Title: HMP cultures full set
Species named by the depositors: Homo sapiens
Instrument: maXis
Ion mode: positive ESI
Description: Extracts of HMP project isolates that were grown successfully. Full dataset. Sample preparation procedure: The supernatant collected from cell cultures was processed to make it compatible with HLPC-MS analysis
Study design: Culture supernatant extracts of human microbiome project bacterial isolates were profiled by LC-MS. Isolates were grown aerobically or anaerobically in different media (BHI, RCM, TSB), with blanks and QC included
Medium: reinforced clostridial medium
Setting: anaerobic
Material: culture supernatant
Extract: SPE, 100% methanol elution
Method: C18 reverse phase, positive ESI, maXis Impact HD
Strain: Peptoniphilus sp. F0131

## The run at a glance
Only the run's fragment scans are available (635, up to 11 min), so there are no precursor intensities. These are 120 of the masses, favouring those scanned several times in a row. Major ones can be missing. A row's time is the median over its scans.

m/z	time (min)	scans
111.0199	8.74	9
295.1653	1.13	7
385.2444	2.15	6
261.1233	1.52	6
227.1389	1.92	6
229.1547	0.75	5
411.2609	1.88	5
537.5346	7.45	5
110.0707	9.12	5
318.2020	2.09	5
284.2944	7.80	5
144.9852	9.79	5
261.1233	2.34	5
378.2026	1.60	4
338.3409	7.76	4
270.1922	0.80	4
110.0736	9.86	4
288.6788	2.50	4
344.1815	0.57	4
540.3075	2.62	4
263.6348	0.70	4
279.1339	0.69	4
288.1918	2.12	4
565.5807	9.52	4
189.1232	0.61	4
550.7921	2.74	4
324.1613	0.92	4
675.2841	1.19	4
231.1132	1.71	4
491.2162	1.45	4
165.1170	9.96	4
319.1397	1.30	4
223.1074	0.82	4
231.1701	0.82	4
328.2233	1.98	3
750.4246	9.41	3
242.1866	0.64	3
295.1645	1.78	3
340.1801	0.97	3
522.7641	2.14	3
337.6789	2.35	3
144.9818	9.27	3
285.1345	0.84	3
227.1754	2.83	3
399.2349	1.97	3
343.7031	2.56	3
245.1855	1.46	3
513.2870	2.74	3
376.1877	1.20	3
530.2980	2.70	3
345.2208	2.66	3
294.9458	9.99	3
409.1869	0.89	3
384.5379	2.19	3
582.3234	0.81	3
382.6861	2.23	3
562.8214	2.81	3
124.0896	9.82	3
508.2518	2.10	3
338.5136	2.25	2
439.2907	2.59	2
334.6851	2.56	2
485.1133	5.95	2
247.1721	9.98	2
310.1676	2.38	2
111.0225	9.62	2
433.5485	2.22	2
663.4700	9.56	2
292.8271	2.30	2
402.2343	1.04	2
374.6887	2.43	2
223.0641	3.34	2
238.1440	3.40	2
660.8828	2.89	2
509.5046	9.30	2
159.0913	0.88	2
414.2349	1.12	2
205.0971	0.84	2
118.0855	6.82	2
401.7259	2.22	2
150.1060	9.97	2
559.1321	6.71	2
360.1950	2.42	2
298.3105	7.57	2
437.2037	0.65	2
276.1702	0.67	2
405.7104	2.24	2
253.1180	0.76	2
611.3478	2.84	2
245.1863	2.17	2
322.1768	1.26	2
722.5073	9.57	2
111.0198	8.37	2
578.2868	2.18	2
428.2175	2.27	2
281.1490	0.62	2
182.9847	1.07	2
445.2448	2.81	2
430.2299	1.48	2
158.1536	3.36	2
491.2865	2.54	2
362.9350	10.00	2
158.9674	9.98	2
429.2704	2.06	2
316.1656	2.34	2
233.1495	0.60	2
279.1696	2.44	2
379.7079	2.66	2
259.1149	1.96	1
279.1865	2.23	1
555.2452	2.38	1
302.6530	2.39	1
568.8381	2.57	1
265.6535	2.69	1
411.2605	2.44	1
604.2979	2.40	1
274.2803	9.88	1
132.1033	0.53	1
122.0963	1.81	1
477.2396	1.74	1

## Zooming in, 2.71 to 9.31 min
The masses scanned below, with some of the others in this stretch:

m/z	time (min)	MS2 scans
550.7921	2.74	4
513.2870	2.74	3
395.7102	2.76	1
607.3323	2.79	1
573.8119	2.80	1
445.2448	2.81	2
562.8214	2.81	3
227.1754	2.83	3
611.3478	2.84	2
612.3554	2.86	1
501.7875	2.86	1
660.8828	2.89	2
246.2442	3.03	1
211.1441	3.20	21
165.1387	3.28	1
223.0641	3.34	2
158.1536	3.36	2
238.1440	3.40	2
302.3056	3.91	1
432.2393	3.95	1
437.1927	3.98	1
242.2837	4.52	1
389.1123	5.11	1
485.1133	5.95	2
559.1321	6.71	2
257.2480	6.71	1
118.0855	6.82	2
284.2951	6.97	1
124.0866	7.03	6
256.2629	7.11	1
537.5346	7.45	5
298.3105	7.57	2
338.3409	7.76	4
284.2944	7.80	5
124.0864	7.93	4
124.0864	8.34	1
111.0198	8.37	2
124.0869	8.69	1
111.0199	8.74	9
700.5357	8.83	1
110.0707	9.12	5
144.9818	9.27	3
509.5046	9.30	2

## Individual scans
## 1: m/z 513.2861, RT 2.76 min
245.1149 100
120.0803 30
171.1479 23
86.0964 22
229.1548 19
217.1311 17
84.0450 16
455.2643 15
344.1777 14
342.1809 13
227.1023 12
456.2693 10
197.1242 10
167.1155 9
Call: By mass alone: 120.0803 C8H10N+, 86.0964 C5H12N+, 84.0450 C4H6NO+. Possible markers: 120.0803 (phenylalanine immonium), 86.0964 (leucine or isoleucine immonium), 84.0450 (glutamate or glutamine fragment).

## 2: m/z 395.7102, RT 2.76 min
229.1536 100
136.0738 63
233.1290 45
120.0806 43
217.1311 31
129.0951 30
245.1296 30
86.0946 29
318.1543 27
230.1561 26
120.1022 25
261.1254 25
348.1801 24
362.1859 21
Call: By mass alone: 120.1022 C5H14NO2+, 120.0806 C8H10N+. Possible markers: 120.0806 (phenylalanine immonium).

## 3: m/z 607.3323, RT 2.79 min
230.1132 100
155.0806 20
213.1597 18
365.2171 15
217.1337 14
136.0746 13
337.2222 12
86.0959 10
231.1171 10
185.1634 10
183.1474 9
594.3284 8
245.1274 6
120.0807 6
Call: By mass alone: 120.0807 C8H10N+, 86.0959 C5H12N+.

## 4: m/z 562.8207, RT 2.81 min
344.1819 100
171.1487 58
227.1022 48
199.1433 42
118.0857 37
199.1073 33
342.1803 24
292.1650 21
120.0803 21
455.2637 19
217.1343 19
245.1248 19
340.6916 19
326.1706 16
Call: By mass alone: 120.0803 C8H10N+, 118.0857 C5H12NO2+. Possible markers: 120.0803 (phenylalanine immonium).

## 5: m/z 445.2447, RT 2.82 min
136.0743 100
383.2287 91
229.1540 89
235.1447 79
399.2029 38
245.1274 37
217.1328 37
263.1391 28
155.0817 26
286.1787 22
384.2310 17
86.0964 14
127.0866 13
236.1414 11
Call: Losses from the precursor: C2H6O to 399.2029. By mass alone: 86.0964 C5H12N+. Formula candidates: C23H33N4O5+ 0.09.

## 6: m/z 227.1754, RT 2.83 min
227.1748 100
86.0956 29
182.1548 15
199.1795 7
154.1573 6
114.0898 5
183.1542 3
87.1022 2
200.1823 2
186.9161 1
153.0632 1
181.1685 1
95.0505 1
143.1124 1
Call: Losses from the precursor: CO to 199.1795. C12H23N2O2+; most likely C12H22N2O2 as [M+H]+. No structure assigned. Likely class: Carboxylic acids and derivatives. This scan alone may not settle the call.
Chance of each structure for C12H22N2O2 [M+H]+: Cyclo(L-leucyl-leucyl), CC(C)CC1NC(=O)C(CC(C)C)NC1=O: 30%; Cyclo-(Leu-Ile), CCC(C)C1N=C(O)C(CC(C)C)N=C1O: 9%; cyclo(L-isoleucyl-isoleucyl), CCC(C)C1NC(=O)C(C(C)CC)NC1=O: 5%; something else: 56%

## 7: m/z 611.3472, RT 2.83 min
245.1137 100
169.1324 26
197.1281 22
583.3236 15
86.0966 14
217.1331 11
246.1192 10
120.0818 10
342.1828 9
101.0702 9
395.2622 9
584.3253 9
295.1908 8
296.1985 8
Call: By mass alone: 101.0702 C4H9N2O+, 86.0966 C5H12N+.

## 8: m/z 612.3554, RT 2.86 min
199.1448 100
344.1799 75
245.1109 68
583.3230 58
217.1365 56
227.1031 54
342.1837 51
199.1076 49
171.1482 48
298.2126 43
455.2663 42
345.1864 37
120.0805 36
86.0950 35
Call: By mass alone: 120.0805 C8H10N+, 86.0950 C5H12N+. Possible markers: 120.0805 (phenylalanine immonium), 86.0950 (leucine or isoleucine immonium).

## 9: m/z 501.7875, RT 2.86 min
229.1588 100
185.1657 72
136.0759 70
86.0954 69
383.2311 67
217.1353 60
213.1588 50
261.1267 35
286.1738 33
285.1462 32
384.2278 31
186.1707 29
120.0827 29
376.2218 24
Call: By mass alone: 136.0759 C8H10NO+, 86.0954 C5H12N+. Possible markers: 136.0759 (tyrosine immonium), 86.0954 (leucine or isoleucine immonium).

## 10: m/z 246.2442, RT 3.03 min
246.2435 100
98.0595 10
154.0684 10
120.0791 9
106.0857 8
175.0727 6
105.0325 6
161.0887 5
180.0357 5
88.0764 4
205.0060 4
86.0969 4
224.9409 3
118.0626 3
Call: Composition C14H32NO2+; not identified further. This scan alone may not settle the call.

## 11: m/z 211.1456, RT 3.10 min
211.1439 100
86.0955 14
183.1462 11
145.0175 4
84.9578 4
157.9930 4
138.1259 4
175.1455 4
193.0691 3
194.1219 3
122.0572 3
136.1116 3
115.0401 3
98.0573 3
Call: Composition C11H19N2O2+; not identified further. This scan alone may not settle the call.

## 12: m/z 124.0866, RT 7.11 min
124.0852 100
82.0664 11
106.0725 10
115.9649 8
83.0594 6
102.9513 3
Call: Composition C6H10N3+; not identified further.

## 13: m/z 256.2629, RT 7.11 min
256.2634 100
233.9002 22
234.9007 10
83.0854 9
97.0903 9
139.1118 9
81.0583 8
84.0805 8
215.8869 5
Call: Best ion formula, uncertain: C16H34NO+. This scan alone may not settle the call.

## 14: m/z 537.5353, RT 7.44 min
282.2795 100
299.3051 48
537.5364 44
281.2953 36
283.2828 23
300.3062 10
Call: [M+H]+ of C34H68N2O2; a weak lead is N-[2-(hexadecanoylamino)ethyl]hexadecanamide, CCCCCCCCCCCCCCCC(=O)NCCNC(=O)CCCCCCCCCCCCCCC or something close to it. Likely class: Fatty Acyls. This scan alone may not settle the call.

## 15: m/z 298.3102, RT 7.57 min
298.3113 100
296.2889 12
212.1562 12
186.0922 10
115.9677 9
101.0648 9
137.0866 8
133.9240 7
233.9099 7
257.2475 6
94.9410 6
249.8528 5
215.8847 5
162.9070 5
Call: Best ion formula, uncertain: C19H40NO+.

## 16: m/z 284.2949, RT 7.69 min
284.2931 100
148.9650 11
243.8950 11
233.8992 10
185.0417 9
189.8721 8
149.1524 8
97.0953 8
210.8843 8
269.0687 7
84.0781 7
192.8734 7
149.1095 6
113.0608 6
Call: Best ion formula, uncertain: C18H38NO+.

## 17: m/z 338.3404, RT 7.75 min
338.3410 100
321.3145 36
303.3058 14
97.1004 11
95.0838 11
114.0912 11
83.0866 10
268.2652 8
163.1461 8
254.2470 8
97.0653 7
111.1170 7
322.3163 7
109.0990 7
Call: Losses from the precursor: NH3 to 321.3145. Tentatively the lipid FA 22:1 amide (C22H43NO, [M+H]+).

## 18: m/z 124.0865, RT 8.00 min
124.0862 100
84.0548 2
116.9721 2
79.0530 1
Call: C6H10N3+; most likely C6H9N3 as [M+H]+. No structure assigned.

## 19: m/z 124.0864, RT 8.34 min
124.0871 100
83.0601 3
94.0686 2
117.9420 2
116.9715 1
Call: Best ion formula, uncertain: C6H10N3+.

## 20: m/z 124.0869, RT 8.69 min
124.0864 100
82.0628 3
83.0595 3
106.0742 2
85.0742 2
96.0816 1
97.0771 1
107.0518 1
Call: Composition C6H10N3+; not identified further. This scan alone may not settle the call.

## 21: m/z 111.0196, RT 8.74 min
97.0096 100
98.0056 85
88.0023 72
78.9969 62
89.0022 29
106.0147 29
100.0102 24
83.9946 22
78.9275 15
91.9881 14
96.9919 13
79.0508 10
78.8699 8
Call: Best ion formula, uncertain: C2H8O3P+. This scan alone may not settle the call. Much of the strong signal is not assigned to this ion.

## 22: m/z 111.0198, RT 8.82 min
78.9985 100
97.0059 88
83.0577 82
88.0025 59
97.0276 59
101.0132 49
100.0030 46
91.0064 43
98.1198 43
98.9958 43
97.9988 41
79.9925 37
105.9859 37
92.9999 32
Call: Best ion formula, uncertain: C2H8O3P+. This scan alone may not settle the call. Much of the strong signal is not assigned to this ion.

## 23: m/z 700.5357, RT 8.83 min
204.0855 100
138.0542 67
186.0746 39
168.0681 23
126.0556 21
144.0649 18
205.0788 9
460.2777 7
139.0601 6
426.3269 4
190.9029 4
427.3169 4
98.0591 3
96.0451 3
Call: By mass alone: 144.0649 C6H10NO3+, 126.0556 C6H8NO2+.

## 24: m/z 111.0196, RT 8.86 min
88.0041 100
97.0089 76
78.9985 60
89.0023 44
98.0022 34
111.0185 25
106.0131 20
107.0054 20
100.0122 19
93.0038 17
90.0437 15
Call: Best ion formula, uncertain: C2H8O3P+. This scan alone may not settle the call. Much of the strong signal is not assigned to this ion.

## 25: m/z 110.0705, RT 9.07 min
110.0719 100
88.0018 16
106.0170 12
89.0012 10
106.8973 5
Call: Best ion formula, uncertain: C5H8N3+. This scan alone may not settle the call.

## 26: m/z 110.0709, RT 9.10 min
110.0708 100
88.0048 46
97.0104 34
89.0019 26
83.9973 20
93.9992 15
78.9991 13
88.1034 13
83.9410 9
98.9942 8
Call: Best ion formula, uncertain: C5H8N3+. This scan alone may not settle the call. Much of the strong signal is not assigned to this ion.

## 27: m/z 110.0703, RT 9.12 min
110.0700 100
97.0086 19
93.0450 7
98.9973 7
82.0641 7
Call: Composition C5H8N3+; not identified further. This scan alone may not settle the call.

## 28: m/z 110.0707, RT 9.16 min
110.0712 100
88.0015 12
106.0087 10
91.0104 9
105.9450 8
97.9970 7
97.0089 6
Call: Composition C5H8N3+; not identified further. This scan alone may not settle the call.

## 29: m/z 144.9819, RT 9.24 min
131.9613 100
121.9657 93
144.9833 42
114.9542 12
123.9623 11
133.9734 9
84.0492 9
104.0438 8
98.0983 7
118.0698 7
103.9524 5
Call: Likely inorganic or metal-containing ion.

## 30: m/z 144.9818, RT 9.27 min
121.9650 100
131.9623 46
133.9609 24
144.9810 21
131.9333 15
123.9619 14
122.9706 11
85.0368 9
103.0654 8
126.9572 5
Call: Likely inorganic or metal-containing ion.

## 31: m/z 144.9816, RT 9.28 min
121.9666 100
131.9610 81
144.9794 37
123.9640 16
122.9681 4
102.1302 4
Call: Likely inorganic or metal-containing ion.

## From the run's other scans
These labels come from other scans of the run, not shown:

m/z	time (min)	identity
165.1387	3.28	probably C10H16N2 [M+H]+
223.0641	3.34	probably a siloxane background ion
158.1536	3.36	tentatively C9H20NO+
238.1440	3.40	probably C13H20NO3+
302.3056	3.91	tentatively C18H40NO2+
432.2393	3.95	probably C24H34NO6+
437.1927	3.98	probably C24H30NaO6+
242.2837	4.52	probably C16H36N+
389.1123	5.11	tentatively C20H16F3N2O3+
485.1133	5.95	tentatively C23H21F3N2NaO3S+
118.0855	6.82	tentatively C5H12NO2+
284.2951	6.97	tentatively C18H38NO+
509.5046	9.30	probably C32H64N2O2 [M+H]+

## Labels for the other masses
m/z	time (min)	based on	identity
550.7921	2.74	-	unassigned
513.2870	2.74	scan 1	unassigned
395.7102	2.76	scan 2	unassigned
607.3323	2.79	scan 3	unassigned
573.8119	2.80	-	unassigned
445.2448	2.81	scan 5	unassigned
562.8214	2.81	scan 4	unassigned
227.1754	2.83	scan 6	probably C12H22N2O2 [M+H]+
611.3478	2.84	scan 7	unassigned
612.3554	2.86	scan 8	unassigned
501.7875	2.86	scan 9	unassigned
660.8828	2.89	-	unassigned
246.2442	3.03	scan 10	probably C14H32NO2+
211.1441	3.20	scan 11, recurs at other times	probably C11H19N2O2+ (perhaps background, or a peak's tail)
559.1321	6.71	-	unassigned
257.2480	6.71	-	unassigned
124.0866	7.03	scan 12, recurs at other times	probably C6H10N3+ (perhaps background, or a peak's tail)
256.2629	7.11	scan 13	tentatively C16H34NO+
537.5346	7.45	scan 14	tentatively N-[2-(hexadecanoylamino)ethyl]hexadecanamide or an isomer, C34H68N2O2 [M+H]+, usually a lab contaminant
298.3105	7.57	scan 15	tentatively C19H40NO+
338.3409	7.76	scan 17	tentatively FA 22:1 amide, C22H43NO [M+H]+, usually a lab contaminant
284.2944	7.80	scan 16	tentatively C18H38NO+
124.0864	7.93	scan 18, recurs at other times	probably C6H9N3 [M+H]+ (perhaps background, or a peak's tail)
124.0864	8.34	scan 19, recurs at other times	tentatively C6H10N3+ (perhaps background, or a peak's tail)
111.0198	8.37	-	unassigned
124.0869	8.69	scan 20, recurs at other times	probably C6H10N3+ (perhaps background, or a peak's tail)
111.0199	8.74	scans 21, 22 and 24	tentatively C2H8O3P+ (the spectrum may be mixed)
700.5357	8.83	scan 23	unassigned
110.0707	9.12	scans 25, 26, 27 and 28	tentatively C5H8N3+
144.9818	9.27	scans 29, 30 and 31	probably an inorganic or metal-containing ion